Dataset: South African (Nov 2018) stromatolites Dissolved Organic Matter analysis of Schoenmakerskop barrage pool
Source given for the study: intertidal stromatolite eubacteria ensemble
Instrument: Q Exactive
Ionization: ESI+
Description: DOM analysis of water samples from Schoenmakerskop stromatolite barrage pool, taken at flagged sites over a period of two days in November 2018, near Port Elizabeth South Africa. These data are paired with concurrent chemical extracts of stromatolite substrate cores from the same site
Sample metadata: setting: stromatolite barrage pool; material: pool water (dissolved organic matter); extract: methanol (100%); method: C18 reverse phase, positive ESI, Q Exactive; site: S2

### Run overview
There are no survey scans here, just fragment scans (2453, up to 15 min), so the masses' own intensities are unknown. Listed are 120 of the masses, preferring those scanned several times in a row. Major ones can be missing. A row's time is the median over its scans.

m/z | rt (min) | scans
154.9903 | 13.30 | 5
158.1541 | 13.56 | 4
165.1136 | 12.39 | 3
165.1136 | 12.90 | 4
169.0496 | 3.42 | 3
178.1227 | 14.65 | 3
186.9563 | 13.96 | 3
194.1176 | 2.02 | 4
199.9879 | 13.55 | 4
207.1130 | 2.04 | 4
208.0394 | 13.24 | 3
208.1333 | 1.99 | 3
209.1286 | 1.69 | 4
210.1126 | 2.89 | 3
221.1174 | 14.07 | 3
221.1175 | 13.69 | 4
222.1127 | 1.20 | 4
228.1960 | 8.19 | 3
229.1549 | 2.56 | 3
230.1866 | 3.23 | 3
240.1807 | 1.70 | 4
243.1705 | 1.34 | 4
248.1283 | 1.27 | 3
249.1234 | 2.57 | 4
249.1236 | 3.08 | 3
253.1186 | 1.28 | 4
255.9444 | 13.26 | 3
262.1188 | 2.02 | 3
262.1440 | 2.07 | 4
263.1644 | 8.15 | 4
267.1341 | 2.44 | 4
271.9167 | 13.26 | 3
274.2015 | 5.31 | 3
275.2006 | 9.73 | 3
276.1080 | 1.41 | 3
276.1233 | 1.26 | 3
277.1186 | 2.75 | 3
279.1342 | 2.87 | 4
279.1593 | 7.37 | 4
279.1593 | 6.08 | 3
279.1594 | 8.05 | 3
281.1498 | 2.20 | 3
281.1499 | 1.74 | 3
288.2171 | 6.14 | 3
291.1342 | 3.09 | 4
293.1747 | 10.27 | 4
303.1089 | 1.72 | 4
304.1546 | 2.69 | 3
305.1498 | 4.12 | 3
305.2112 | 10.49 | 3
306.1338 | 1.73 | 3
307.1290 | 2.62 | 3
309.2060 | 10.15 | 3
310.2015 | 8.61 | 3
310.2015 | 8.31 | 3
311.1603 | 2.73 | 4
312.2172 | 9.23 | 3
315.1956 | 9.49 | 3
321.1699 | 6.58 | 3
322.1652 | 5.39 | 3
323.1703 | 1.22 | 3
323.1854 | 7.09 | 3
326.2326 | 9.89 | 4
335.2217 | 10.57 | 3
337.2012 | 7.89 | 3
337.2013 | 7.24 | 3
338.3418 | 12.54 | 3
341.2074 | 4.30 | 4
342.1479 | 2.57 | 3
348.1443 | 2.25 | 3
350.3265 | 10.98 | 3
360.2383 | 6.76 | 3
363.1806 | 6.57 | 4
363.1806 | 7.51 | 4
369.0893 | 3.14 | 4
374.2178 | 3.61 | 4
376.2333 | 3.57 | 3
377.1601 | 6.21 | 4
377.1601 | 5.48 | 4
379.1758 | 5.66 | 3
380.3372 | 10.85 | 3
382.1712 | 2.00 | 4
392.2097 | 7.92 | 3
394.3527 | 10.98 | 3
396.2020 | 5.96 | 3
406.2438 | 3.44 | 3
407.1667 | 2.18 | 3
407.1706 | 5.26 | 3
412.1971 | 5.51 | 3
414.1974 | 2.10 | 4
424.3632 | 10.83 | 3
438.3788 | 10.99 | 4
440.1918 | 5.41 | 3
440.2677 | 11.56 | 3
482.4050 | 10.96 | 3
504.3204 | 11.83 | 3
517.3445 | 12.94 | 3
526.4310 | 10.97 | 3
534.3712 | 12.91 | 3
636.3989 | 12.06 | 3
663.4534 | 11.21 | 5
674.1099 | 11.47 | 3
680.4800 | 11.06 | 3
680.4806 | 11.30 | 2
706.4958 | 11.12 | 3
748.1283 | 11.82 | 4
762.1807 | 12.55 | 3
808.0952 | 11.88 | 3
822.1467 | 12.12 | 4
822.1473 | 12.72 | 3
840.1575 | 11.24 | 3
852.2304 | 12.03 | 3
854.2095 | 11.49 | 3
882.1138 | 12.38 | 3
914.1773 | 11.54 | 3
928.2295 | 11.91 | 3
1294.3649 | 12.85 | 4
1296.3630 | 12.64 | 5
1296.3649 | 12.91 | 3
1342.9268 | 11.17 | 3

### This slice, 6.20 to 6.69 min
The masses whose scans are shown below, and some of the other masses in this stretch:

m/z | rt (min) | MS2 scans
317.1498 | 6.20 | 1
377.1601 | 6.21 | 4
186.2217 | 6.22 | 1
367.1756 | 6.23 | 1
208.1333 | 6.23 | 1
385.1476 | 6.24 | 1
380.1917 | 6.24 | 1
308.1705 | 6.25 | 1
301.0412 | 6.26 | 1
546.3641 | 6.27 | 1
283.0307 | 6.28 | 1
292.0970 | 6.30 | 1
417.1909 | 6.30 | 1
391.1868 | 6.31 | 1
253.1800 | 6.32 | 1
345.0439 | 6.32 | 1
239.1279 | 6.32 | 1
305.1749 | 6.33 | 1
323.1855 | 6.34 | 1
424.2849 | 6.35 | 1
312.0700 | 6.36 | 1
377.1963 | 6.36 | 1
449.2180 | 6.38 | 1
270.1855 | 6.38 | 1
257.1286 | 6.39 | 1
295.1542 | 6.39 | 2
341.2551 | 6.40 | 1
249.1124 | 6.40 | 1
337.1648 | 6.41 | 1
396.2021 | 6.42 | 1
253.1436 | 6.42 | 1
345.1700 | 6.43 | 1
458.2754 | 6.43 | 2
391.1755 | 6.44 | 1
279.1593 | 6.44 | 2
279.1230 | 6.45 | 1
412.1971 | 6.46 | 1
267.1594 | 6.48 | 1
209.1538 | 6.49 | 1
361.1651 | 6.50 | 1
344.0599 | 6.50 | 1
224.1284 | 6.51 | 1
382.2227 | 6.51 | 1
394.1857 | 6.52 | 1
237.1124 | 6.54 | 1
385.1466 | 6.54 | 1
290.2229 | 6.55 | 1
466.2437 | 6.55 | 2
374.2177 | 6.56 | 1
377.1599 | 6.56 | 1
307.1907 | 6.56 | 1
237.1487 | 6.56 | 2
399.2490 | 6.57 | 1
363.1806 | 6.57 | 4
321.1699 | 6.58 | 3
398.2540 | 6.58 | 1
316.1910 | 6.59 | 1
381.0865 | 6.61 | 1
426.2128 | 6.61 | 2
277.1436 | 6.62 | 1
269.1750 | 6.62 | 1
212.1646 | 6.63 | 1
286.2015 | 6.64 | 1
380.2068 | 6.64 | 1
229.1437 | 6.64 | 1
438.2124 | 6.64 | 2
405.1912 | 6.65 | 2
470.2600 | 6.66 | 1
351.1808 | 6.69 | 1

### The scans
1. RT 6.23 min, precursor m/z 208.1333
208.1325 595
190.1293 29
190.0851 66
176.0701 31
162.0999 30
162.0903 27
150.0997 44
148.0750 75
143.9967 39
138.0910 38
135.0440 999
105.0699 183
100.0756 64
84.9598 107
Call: The ion is C12H18NO2+. Estimated probability 0.99.
Annotated peaks: 100.0756 = C5H10NO+; 105.0699 = C8H9+; 135.0440 = C8H7O2+ (loss of C4H11N); 148.0750 = C9H10NO+ (loss of C3H8O); 208.1325 = C12H18NO2+ (precursor)

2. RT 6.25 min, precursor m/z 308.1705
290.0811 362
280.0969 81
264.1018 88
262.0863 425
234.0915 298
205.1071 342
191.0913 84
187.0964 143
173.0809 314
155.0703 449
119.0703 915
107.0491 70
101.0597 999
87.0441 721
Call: Likely formula C13H22O7 ([M+NH4]+, ion C13H26NO7+). Estimated probability 0.96.
Candidates for C13H22O7 [M+NH4]+, with the chance of each: 0.51 COC(=O)CC(C)OC(=O)CC(C)OC(=O)CC(C)O; 0.49 none of these
Annotated peaks: 87.0441 = C4H7O2+; 101.0597 = C5H9O2+; 107.0491 = C7H7O+; 119.0703 = C5H11O3+; 155.0703 = C8H11O3+; 173.0809 = C8H13O4+; 187.0964 = C9H15O4+; 191.0913 = C8H15O5+; 205.1071 = C9H17O5+

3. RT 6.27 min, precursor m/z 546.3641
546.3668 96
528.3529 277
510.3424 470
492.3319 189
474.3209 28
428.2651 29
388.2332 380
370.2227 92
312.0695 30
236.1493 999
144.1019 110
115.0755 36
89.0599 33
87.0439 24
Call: Likely formula C28H51NO9 ([M+H]+, ion C28H52NO9+). Estimated probability 0.98.
Annotated peaks: 144.1019 = C7H14NO2+; 236.1493 = C10H22NO5+; 370.2227 = C19H32NO6+; 388.2332 = C19H34NO7+; 492.3319 = C28H46NO6+ (loss of 3 H2O); 510.3424 = C28H48NO7+ (loss of 2 H2O); 528.3529 = C28H50NO8+ (loss of H2O); 546.3668 = C28H52NO9+ (precursor)

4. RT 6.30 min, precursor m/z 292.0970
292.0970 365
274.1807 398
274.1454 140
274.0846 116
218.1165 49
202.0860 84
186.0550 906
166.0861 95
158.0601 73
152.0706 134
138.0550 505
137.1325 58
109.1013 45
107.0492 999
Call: Likely formula C18H13NO3 ([M+H]+, ion C18H14NO3+). Estimated probability 0.74.
Annotated peaks: 107.0492 = C7H7O+; 138.0550 = C7H8NO2+; 158.0601 = C10H8NO+; 186.0550 = C11H8NO2+; 292.0970 = C18H14NO3+ (precursor)

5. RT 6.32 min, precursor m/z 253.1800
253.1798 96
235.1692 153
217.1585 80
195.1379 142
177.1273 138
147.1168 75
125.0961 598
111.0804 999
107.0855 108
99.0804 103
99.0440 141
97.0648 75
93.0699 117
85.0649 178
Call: The ion is C15H25O3+. Estimated probability 1.00.
Annotated peaks: 85.0649 = C5H9O+; 93.0699 = C7H9+; 97.0648 = C6H9O+; 99.0440 = C5H7O2+; 99.0804 = C6H11O+; 107.0855 = C8H11+; 111.0804 = C7H11O+; 125.0961 = C8H13O+; 147.1168 = C11H15+; 177.1273 = C12H17O+ (loss of C3H8O2); 195.1379 = C12H19O2+ (loss of C3H6O); 217.1585 = C15H21O+ (loss of 2 H2O); 235.1692 = C15H23O2+ (loss of H2O); 253.1798 = C15H25O3+ (precursor)

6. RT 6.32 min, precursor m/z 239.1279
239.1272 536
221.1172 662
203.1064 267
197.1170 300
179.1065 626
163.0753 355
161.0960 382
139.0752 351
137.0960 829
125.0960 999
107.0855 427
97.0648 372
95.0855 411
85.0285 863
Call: Likely formula C13H18O4 ([M+H]+, ion C13H19O4+). Estimated probability 0.96.
Annotated peaks: 85.0285 = C4H5O2+; 95.0855 = C7H11+; 97.0648 = C6H9O+; 107.0855 = C8H11+; 125.0960 = C8H13O+; 137.0960 = C9H13O+; 139.0752 = C8H11O2+; 161.0960 = C11H13O+ (loss of C2H6O3); 163.0753 = C10H11O2+ (loss of C3H8O2); 179.1065 = C11H15O2+ (loss of C2H4O2); 197.1170 = C11H17O3+ (loss of C2H2O); 203.1064 = C13H15O2+ (loss of 2 H2O); 221.1172 = C13H17O3+ (loss of H2O); 239.1272 = C13H19O4+ (precursor)

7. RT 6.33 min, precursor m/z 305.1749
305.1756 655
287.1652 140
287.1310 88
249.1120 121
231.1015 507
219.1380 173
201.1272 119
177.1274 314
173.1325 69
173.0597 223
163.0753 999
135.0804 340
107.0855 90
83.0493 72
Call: The ion is C18H25O4+. Estimated probability 0.99.
Annotated peaks: 83.0493 = C5H7O+; 107.0855 = C8H11+; 135.0804 = C9H11O+; 163.0753 = C10H11O2+; 173.0597 = C11H9O2+; 173.1325 = C13H17+; 177.1274 = C12H17O+; 201.1272 = C14H17O+; 219.1380 = C14H19O2+ (loss of C4H6O2); 231.1015 = C14H15O3+ (loss of C4H10O); 249.1120 = C14H17O4+ (loss of C4H8); 305.1756 = C18H25O4+ (precursor)

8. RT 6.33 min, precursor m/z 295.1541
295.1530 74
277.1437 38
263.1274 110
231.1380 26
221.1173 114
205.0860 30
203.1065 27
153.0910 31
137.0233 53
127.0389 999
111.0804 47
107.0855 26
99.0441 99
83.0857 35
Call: The ion is C16H23O5+. Estimated probability 0.99.
Annotated peaks: 99.0441 = C5H7O2+; 111.0804 = C7H11O+; 127.0389 = C6H7O3+; 137.0233 = C7H5O3+; 221.1173 = C13H17O3+ (loss of C3H6O2); 263.1274 = C15H19O4+ (loss of CH4O); 295.1530 = C16H23O5+ (precursor)

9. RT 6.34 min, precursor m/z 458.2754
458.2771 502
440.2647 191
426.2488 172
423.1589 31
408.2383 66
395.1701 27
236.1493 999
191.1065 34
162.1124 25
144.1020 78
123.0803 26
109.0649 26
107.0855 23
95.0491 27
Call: The ion is C23H40NO8+. Estimated probability 0.94.
Annotated peaks: 144.1020 = C7H14NO2+; 236.1493 = C10H22NO5+; 408.2383 = C22H34NO6+; 426.2488 = C22H36NO7+ (loss of CH4O); 440.2647 = C23H38NO7+ (loss of H2O); 458.2771 = C23H40NO8+ (precursor)

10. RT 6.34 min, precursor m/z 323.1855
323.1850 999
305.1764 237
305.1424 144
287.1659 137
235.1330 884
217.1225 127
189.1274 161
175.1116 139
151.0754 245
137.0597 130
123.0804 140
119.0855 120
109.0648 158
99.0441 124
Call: The ion is C18H27O5+. Estimated probability 1.00.
Annotated peaks: 99.0441 = C5H7O2+; 109.0648 = C7H9O+; 119.0855 = C9H11+; 123.0804 = C8H11O+; 137.0597 = C8H9O2+; 151.0754 = C9H11O2+; 175.1116 = C12H15O+; 189.1274 = C13H17O+; 217.1225 = C14H17O2+; 235.1330 = C14H19O3+ (loss of C4H8O2); 323.1850 = C18H27O5+ (precursor)

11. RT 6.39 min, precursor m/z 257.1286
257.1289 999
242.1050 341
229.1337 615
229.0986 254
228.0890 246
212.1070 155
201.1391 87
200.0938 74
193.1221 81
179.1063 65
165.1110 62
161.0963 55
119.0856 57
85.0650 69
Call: The ion is C15H17N2O2+. Estimated probability 1.00.
Annotated peaks: 85.0650 = C5H9O+; 119.0856 = C9H11+; 161.0963 = C11H13O+ (loss of C4H4N2O); 179.1063 = C11H15O2+ (loss of C4H2N2); 200.0938 = C12H12N2O+•; 201.1391 = C13H17N2+ (loss of C2O2); 212.1070 = C14H14NO+ (loss of CH3NO); 228.0890 = C13H12N2O2+•; 229.1337 = C14H17N2O+ (loss of CO); 242.1050 = C14H14N2O2+•; 257.1289 = C15H17N2O2+ (precursor)

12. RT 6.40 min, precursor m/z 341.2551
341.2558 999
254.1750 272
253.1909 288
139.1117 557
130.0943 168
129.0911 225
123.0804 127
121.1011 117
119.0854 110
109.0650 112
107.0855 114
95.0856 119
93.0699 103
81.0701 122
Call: Likely formula C17H32N4O3 ([M+H]+, ion C17H33N4O3+). This scan alone may not settle the call. Estimated probability 0.75.
Annotated peaks: 81.0701 = C6H9+; 93.0699 = C7H9+; 95.0856 = C7H11+; 107.0855 = C8H11+; 109.0650 = C7H9O+; 119.0854 = C9H11+; 123.0804 = C8H11O+; 129.0911 = C7H13O2+; 139.1117 = C9H15O+; 253.1909 = C14H25N2O2+ (loss of C3H8N2O); 254.1750 = C14H24NO3+ (loss of C3H9N3); 341.2558 = C17H33N4O3+ (precursor)

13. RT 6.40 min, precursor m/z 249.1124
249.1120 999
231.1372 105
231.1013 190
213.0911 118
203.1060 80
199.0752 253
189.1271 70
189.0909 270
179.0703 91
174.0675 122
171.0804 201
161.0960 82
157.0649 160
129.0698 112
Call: The ion is C14H17O4+. Estimated probability 1.00.
Annotated peaks: 129.0698 = C10H9+; 157.0649 = C11H9O+ (loss of C3H8O3); 161.0960 = C11H13O+ (loss of C3H4O3); 171.0804 = C12H11O+ (loss of C2H6O3); 174.0675 = C11H10O2+•; 179.0703 = C10H11O3+ (loss of C4H6O); 189.0909 = C12H13O2+ (loss of C2H4O2); 199.0752 = C13H11O2+; 203.1060 = C13H15O2+ (loss of CH2O2); 213.0911 = C14H13O2+ (loss of 2 H2O); 231.1013 = C14H15O3+ (loss of H2O); 249.1120 = C14H17O4+ (precursor)

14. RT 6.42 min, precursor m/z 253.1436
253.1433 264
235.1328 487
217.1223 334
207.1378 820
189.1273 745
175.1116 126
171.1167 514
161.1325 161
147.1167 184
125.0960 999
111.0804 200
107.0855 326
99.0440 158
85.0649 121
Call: Likely formula C14H20O4 ([M+H]+, ion C14H21O4+). Estimated probability 0.81.
Annotated peaks: 85.0649 = C5H9O+; 99.0440 = C5H7O2+; 107.0855 = C8H11+; 111.0804 = C7H11O+; 125.0960 = C8H13O+; 147.1167 = C11H15+; 161.1325 = C12H17+ (loss of C2H4O4); 171.1167 = C13H15+; 175.1116 = C12H15O+ (loss of C2H6O3); 189.1273 = C13H17O+ (loss of CH2O2 + H2O); 207.1378 = C13H19O2+ (loss of CH2O2); 217.1223 = C14H17O2+ (loss of 2 H2O); 235.1328 = C14H19O3+ (loss of H2O); 253.1433 = C14H21O4+ (precursor)

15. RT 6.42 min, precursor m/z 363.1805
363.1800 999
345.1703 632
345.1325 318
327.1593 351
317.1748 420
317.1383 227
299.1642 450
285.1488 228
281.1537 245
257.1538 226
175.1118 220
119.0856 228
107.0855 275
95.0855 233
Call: Likely formula C20H26O6 ([M+H]+, ion C20H27O6+). Estimated probability 0.94.
Annotated peaks: 95.0855 = C7H11+; 107.0855 = C8H11+; 119.0856 = C9H11+; 175.1118 = C12H15O+; 257.1538 = C17H21O2+; 281.1537 = C19H21O2+; 285.1488 = C18H21O3+ (loss of C2H6O3); 299.1642 = C19H23O3+ (loss of CH2O2 + H2O); 317.1383 = C18H21O5+ (loss of C2H6O); 317.1748 = C19H25O4+ (loss of CH2O2); 327.1593 = C20H23O4+ (loss of 2 H2O); 345.1703 = C20H25O5+ (loss of H2O); 363.1800 = C20H27O6+ (precursor)

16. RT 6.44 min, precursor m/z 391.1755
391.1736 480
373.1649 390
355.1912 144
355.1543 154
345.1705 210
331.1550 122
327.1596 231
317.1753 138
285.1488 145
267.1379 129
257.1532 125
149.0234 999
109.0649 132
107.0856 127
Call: Likely formula C21H26O7 ([M+H]+, ion C21H27O7+). Estimated probability 0.76.
Annotated peaks: 107.0856 = C8H11+; 109.0649 = C7H9O+; 149.0234 = C8H5O3+; 257.1532 = C17H21O2+; 267.1379 = C18H19O2+; 285.1488 = C18H21O3+; 317.1753 = C19H25O4+ (loss of C2H2O3); 327.1596 = C20H23O4+ (loss of CH2O2 + H2O); 331.1550 = C19H23O5+ (loss of C2H4O2); 345.1705 = C20H25O5+ (loss of CH2O2); 355.1543 = C21H23O5+ (loss of 2 H2O); 373.1649 = C21H25O6+ (loss of H2O); 391.1736 = C21H27O7+ (precursor)

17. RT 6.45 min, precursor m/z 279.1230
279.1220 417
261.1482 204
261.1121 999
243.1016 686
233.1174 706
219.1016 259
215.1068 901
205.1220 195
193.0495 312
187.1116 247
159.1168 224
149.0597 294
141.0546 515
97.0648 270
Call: Level 3: related to the [M+H]+ ion of a known compound, CC(C(=O)O)=C1CCC2(C)CCC(=O)C(C)C2C1=O, with +O -H2 (+13.9793 Da). So [M+H]+ of C15H18O5. The formula is firmer than the structure.
Annotated peaks: 97.0648 = C6H9O+; 149.0597 = C9H9O2+; 159.1168 = C12H15+; 187.1116 = C13H15O+ (loss of C2H4O4); 205.1220 = C13H17O2+ (loss of C2H2O3); 215.1068 = C14H15O2+ (loss of CH2O2 + H2O); 219.1016 = C13H15O3+ (loss of C2H4O2); 233.1174 = C14H17O3+ (loss of CH2O2); 243.1016 = C15H15O3+ (loss of 2 H2O); 261.1121 = C15H17O4+ (loss of H2O); 279.1220 = C15H19O5+ (precursor)

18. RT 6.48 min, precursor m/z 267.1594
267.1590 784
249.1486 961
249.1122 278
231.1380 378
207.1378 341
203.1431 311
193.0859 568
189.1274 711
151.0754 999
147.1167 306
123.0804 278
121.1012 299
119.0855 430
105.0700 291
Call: The ion is C15H23O4+. Estimated probability 1.00.
Annotated peaks: 105.0700 = C8H9+; 119.0855 = C9H11+; 123.0804 = C8H11O+; 147.1167 = C11H15+; 151.0754 = C9H11O2+; 189.1274 = C13H17O+ (loss of C2H6O3); 193.0859 = C11H13O3+ (loss of C4H10O); 203.1431 = C14H19O+ (loss of CH2O2 + H2O); 207.1378 = C13H19O2+ (loss of C2H4O2); 231.1380 = C15H19O2+ (loss of 2 H2O); 249.1486 = C15H21O3+ (loss of H2O); 267.1590 = C15H23O4+ (precursor)

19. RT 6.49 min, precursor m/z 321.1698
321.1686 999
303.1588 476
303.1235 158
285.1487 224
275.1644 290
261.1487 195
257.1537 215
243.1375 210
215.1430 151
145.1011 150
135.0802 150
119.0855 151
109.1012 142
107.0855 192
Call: Likely formula C18H24O5 ([M+H]+, ion C18H25O5+). Estimated probability 0.87.
Annotated peaks: 107.0855 = C8H11+; 109.1012 = C8H13+; 119.0855 = C9H11+; 135.0802 = C9H11O+; 145.1011 = C11H13+; 215.1430 = C15H19O+; 243.1375 = C16H19O2+ (loss of C2H6O3); 257.1537 = C17H21O2+ (loss of CH2O2 + H2O); 261.1487 = C16H21O3+ (loss of C2H4O2); 275.1644 = C17H23O3+ (loss of CH2O2); 285.1487 = C18H21O3+ (loss of 2 H2O); 303.1588 = C18H23O4+ (loss of H2O); 321.1686 = C18H25O5+ (precursor)

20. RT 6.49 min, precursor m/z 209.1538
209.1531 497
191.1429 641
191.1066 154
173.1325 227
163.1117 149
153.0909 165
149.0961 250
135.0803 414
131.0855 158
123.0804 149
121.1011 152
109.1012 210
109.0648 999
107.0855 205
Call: The ion is C13H21O2+. Estimated probability 1.00.
Annotated peaks: 107.0855 = C8H11+; 109.0648 = C7H9O+; 109.1012 = C8H13+; 123.0804 = C8H11O+ (loss of C5H10O); 131.0855 = C10H11+; 135.0803 = C9H11O+ (loss of C4H10O); 149.0961 = C10H13O+ (loss of C3H8O); 153.0909 = C9H13O2+ (loss of C4H8); 163.1117 = C11H15O+ (loss of C2H6O); 173.1325 = C13H17+ (loss of 2 H2O); 191.1429 = C13H19O+ (loss of H2O); 209.1531 = C13H21O2+ (precursor)

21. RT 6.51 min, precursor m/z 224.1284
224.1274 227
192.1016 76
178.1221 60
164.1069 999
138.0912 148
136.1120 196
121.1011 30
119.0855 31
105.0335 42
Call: The ion is C12H18NO3+. Estimated probability 1.00.
Annotated peaks: 105.0335 = C7H5O+; 136.1120 = C9H14N+ (loss of C3H4O3); 138.0912 = C8H12NO+ (loss of C4H6O2); 164.1069 = C10H14NO+ (loss of C2H4O2); 178.1221 = C11H16NO+ (loss of CH2O2); 192.1016 = C11H14NO2+ (loss of CH4O); 224.1274 = C12H18NO3+ (precursor)

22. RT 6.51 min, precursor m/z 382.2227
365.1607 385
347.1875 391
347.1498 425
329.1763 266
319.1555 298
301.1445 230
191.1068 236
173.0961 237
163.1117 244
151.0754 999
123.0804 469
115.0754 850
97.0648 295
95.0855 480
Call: Likely formula C20H28O6 ([M+NH4]+, ion C20H32NO6+). Estimated probability 0.98.
Annotated peaks: 95.0855 = C7H11+; 97.0648 = C6H9O+; 115.0754 = C6H11O2+; 123.0804 = C8H11O+; 151.0754 = C9H11O2+; 163.1117 = C11H15O+; 173.0961 = C12H13O+; 191.1068 = C12H15O2+

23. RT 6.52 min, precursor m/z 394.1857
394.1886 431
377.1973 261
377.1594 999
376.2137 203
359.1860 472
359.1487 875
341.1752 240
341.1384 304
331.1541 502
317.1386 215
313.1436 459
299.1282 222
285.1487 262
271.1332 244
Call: The ion is C20H28NO7+. Estimated probability 1.00.
Annotated peaks: 271.1332 = C17H19O3+; 285.1487 = C18H21O3+; 299.1282 = C18H19O4+; 313.1436 = C19H21O4+; 317.1386 = C18H21O5+ (loss of C2H7NO2); 331.1541 = C19H23O5+ (loss of CH5NO2); 341.1384 = C20H21O5+ (loss of 2 H2O + NH3); 359.1487 = C20H23O6+ (loss of H2O + NH3); 377.1594 = C20H25O7+ (loss of NH3); 394.1886 = C20H28NO7+ (precursor)

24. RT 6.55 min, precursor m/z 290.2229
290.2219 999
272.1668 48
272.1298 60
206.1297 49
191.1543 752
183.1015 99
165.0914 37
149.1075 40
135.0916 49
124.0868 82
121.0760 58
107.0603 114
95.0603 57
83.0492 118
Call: Formula candidates: C17H28N3O+ 0.85. Top candidate: [M+H]+ of C17H27N3O. Under C17H28N3O+: fragments: 206.1297 C11H16N3O+, 191.1543 C12H19N2+, 149.1075 C9H13N2+, 135.0916 C8H11N2+, 124.0868 C6H10N3+, 121.0760 C7H9N2+, 107.0603 C6H7N2+, 95.0603 C5H7N2+, 83.0492 C5H7O+. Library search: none.

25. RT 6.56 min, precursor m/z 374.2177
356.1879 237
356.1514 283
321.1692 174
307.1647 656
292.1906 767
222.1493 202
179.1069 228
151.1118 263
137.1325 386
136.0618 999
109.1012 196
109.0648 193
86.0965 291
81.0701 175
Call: By mass alone: 151.1118 C10H15O+, 137.1325 C10H17+, 136.0618 C5H6N5+, 109.1012 C8H13+, 109.0648 C7H9O+, 86.0965 C5H12N+, 81.0701 C6H9+. Possible markers: 136.0618 (protonated adenine), 86.0965 (leucine or isoleucine immonium). Formula: undetermined. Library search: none.

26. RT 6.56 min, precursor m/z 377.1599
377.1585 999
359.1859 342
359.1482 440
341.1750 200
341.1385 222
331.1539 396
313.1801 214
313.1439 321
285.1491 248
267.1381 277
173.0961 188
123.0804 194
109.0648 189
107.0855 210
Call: The ion is C20H25O7+. Estimated probability 1.00.
Annotated peaks: 107.0855 = C8H11+; 109.0648 = C7H9O+; 123.0804 = C8H11O+; 173.0961 = C12H13O+; 267.1381 = C18H19O2+; 285.1491 = C18H21O3+ (loss of C2H4O4); 313.1439 = C19H21O4+ (loss of CH2O2 + H2O); 331.1539 = C19H23O5+ (loss of CH2O2); 341.1385 = C20H21O5+ (loss of 2 H2O); 359.1482 = C20H23O6+ (loss of H2O); 377.1585 = C20H25O7+ (precursor)

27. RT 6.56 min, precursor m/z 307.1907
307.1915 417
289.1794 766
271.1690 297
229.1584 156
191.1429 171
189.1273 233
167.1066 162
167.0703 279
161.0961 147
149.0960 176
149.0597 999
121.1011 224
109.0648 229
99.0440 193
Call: The ion is C18H27O4+. Estimated probability 1.00.
Annotated peaks: 99.0440 = C5H7O2+; 109.0648 = C7H9O+; 149.0597 = C9H9O2+; 149.0960 = C10H13O+; 161.0961 = C11H13O+; 167.0703 = C9H11O3+; 167.1066 = C10H15O2+; 189.1273 = C13H17O+; 191.1429 = C13H19O+; 229.1584 = C16H21O+ (loss of C2H6O3); 271.1690 = C18H23O2+ (loss of 2 H2O); 289.1794 = C18H25O3+ (loss of H2O); 307.1915 = C18H27O4+ (precursor)

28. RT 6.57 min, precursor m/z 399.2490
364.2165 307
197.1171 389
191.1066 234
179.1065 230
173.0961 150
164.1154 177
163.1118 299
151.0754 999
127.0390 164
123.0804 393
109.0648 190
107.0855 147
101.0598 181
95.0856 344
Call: Tentative composition C20H35N2O6+. Another ion of the same compound would help confirm this. Estimated probability 0.74.
Annotated peaks: 95.0856 = C7H11+; 101.0598 = C5H9O2+; 107.0855 = C8H11+; 109.0648 = C7H9O+; 123.0804 = C8H11O+; 127.0390 = C6H7O3+; 151.0754 = C9H11O2+; 163.1118 = C11H15O+; 173.0961 = C12H13O+; 179.1065 = C11H15O2+; 191.1066 = C12H15O2+; 197.1171 = C11H17O3+

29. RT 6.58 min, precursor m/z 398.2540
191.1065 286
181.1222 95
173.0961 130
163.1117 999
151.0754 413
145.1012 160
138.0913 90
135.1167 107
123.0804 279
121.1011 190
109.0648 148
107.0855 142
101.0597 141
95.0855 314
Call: Likely formula C21H32O6 ([M+NH4]+, ion C21H36NO6+). Estimated probability 0.92.
Annotated peaks: 95.0855 = C7H11+; 101.0597 = C5H9O2+; 107.0855 = C8H11+; 109.0648 = C7H9O+; 123.0804 = C8H11O+; 135.1167 = C10H15+; 145.1012 = C11H13+; 151.0754 = C9H11O2+; 163.1117 = C11H15O+; 173.0961 = C12H13O+; 181.1222 = C11H17O2+; 191.1065 = C12H15O2+

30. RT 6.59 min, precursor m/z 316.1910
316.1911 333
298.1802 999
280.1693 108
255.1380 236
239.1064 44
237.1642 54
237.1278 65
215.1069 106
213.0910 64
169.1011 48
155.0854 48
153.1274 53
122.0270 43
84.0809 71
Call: Likely formula C19H25NO3 ([M+H]+, ion C19H26NO3+). Estimated probability 0.87.
Annotated peaks: 84.0809 = C5H10N+; 153.1274 = C10H17O+; 155.0854 = C12H11+; 169.1011 = C13H13+; 213.0910 = C14H13O2+; 215.1069 = C14H15O2+; 237.1278 = C17H17O+; 237.1642 = C18H21+ (loss of CH5NO3); 239.1064 = C16H15O2+; 255.1380 = C17H19O2+ (loss of C2H7NO); 280.1693 = C19H22NO+ (loss of 2 H2O); 298.1802 = C19H24NO2+ (loss of H2O); 316.1911 = C19H26NO3+ (precursor)

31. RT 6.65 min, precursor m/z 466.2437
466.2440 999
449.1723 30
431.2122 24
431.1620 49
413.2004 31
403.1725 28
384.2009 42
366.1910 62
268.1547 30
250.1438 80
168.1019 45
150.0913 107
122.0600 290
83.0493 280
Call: The ion is C24H36NO8+. Estimated probability 0.92.
Annotated peaks: 83.0493 = C5H7O+; 122.0600 = C7H8NO+; 150.0913 = C9H12NO+; 168.1019 = C9H14NO2+; 250.1438 = C14H20NO3+; 268.1547 = C14H22NO4+; 366.1910 = C19H28NO6+; 384.2009 = C19H30NO7+ (loss of C5H6O); 466.2440 = C24H36NO8+ (precursor)

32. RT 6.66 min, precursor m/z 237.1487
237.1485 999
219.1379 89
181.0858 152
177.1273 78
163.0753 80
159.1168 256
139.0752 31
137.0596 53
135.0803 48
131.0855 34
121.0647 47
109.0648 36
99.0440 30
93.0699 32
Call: Likely formula C14H20O3 ([M+H]+, ion C14H21O3+). Estimated probability 0.90.
Annotated peaks: 93.0699 = C7H9+; 99.0440 = C5H7O2+; 109.0648 = C7H9O+; 121.0647 = C8H9O+; 131.0855 = C10H11+; 135.0803 = C9H11O+; 137.0596 = C8H9O2+; 139.0752 = C8H11O2+ (loss of C6H10O); 159.1168 = C12H15+ (loss of C2H6O3); 163.0753 = C10H11O2+ (loss of C4H10O); 177.1273 = C12H17O+ (loss of C2H4O2); 181.0858 = C10H13O3+ (loss of C4H8); 219.1379 = C14H19O2+ (loss of H2O); 237.1485 = C14H21O3+ (precursor)

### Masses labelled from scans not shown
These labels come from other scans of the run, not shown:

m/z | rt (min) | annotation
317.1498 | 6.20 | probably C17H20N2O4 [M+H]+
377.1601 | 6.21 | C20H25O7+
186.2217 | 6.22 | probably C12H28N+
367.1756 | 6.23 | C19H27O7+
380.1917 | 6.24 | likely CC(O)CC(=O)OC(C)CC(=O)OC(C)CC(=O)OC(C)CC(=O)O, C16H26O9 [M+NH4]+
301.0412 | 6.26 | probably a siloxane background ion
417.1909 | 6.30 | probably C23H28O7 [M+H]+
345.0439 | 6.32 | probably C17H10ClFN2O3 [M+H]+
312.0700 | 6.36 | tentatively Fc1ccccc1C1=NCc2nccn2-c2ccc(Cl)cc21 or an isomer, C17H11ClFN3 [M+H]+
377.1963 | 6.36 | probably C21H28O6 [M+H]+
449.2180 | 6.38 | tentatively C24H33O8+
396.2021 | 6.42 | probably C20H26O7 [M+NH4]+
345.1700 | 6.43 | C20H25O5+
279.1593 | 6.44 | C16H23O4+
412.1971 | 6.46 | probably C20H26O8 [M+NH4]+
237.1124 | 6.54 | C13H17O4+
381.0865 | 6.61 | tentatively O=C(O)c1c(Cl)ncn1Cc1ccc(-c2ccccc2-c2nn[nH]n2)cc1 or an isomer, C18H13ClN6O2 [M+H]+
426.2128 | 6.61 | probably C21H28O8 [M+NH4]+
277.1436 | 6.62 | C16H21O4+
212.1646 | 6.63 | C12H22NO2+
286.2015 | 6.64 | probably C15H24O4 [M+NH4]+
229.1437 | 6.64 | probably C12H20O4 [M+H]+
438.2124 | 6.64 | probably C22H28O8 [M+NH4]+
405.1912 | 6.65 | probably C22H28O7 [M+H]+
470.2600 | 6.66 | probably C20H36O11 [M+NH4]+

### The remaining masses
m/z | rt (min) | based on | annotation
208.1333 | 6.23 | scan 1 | C12H18NO2+
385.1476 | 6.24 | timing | probably [M+Na]+ of the molecule that gives 380.1917 (C16H26O9)
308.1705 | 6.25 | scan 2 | probably C13H22O7 [M+NH4]+
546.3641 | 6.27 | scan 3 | probably C28H51NO9 [M+H]+
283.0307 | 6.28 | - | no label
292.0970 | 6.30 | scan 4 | probably C18H13NO3 [M+H]+
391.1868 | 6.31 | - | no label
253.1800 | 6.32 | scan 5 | C15H25O3+
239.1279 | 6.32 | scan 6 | probably C13H18O4 [M+H]+
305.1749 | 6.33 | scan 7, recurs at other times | C18H25O4+ (perhaps background, or a peak's tail)
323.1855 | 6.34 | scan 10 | C18H27O5+
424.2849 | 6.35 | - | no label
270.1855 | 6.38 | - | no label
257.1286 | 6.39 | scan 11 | C15H17N2O2+
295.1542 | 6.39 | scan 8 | C16H23O5+
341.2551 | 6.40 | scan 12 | probably C17H32N4O3 [M+H]+
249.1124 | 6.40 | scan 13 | C14H17O4+
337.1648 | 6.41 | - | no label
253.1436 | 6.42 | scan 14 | probably C14H20O4 [M+H]+
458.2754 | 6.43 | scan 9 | C23H40NO8+
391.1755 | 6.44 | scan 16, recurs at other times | probably C21H26O7 [M+H]+ (perhaps background, or a peak's tail)
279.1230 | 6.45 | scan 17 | probably C15H18O5 [M+H]+
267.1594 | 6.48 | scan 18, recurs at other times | C15H23O4+ (perhaps background, or a peak's tail)
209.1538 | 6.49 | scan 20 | C13H21O2+
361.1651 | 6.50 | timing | probably [M+H-H2O]+ of the molecule that gives 396.2021 (C20H26O7)
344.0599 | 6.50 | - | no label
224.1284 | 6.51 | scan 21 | C12H18NO3+
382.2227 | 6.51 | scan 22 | probably C20H28O6 [M+NH4]+
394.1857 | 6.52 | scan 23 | C20H28NO7+
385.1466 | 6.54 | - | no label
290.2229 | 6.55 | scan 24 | no label
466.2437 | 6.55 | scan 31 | C24H36NO8+
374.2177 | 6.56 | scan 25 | no label
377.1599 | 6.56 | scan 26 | C20H25O7+
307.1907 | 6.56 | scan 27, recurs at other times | C18H27O4+ (perhaps background, or a peak's tail)
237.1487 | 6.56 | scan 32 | probably C14H20O3 [M+H]+
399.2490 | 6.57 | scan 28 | tentatively C20H35N2O6+
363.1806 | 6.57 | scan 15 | probably C20H26O6 [M+H]+
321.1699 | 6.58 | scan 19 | probably C18H24O5 [M+H]+
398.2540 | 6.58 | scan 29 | probably C21H32O6 [M+NH4]+
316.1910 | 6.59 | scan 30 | probably C19H25NO3 [M+H]+
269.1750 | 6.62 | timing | probably [M+H]+ of the molecule that gives 286.2015 (C15H24O4)
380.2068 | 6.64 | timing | probably [M+NH4]+ of the molecule that gives 363.1806 (C20H26O6)
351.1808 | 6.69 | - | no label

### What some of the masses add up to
- At 6.24 min, 2 masses probably come from one molecule, likely CC(O)CC(=O)OC(C)CC(=O)OC(C)CC(=O)OC(C)CC(=O)O (C16H26O9): 380.1917 [M+NH4]+ and 385.1476 [M+Na]+.
- At 6.42 min, 2 masses probably come from one molecule, C20H26O7: 396.2021 [M+NH4]+ and 361.1651 [M+H-H2O]+.
- At 6.57 min, 2 masses probably come from one molecule, C20H26O6: 363.1806 [M+H]+ and 380.2068 [M+NH4]+.
- At 6.64 min, 2 masses probably come from one molecule, C15H24O4: 286.2015 [M+NH4]+ and 269.1750 [M+H]+.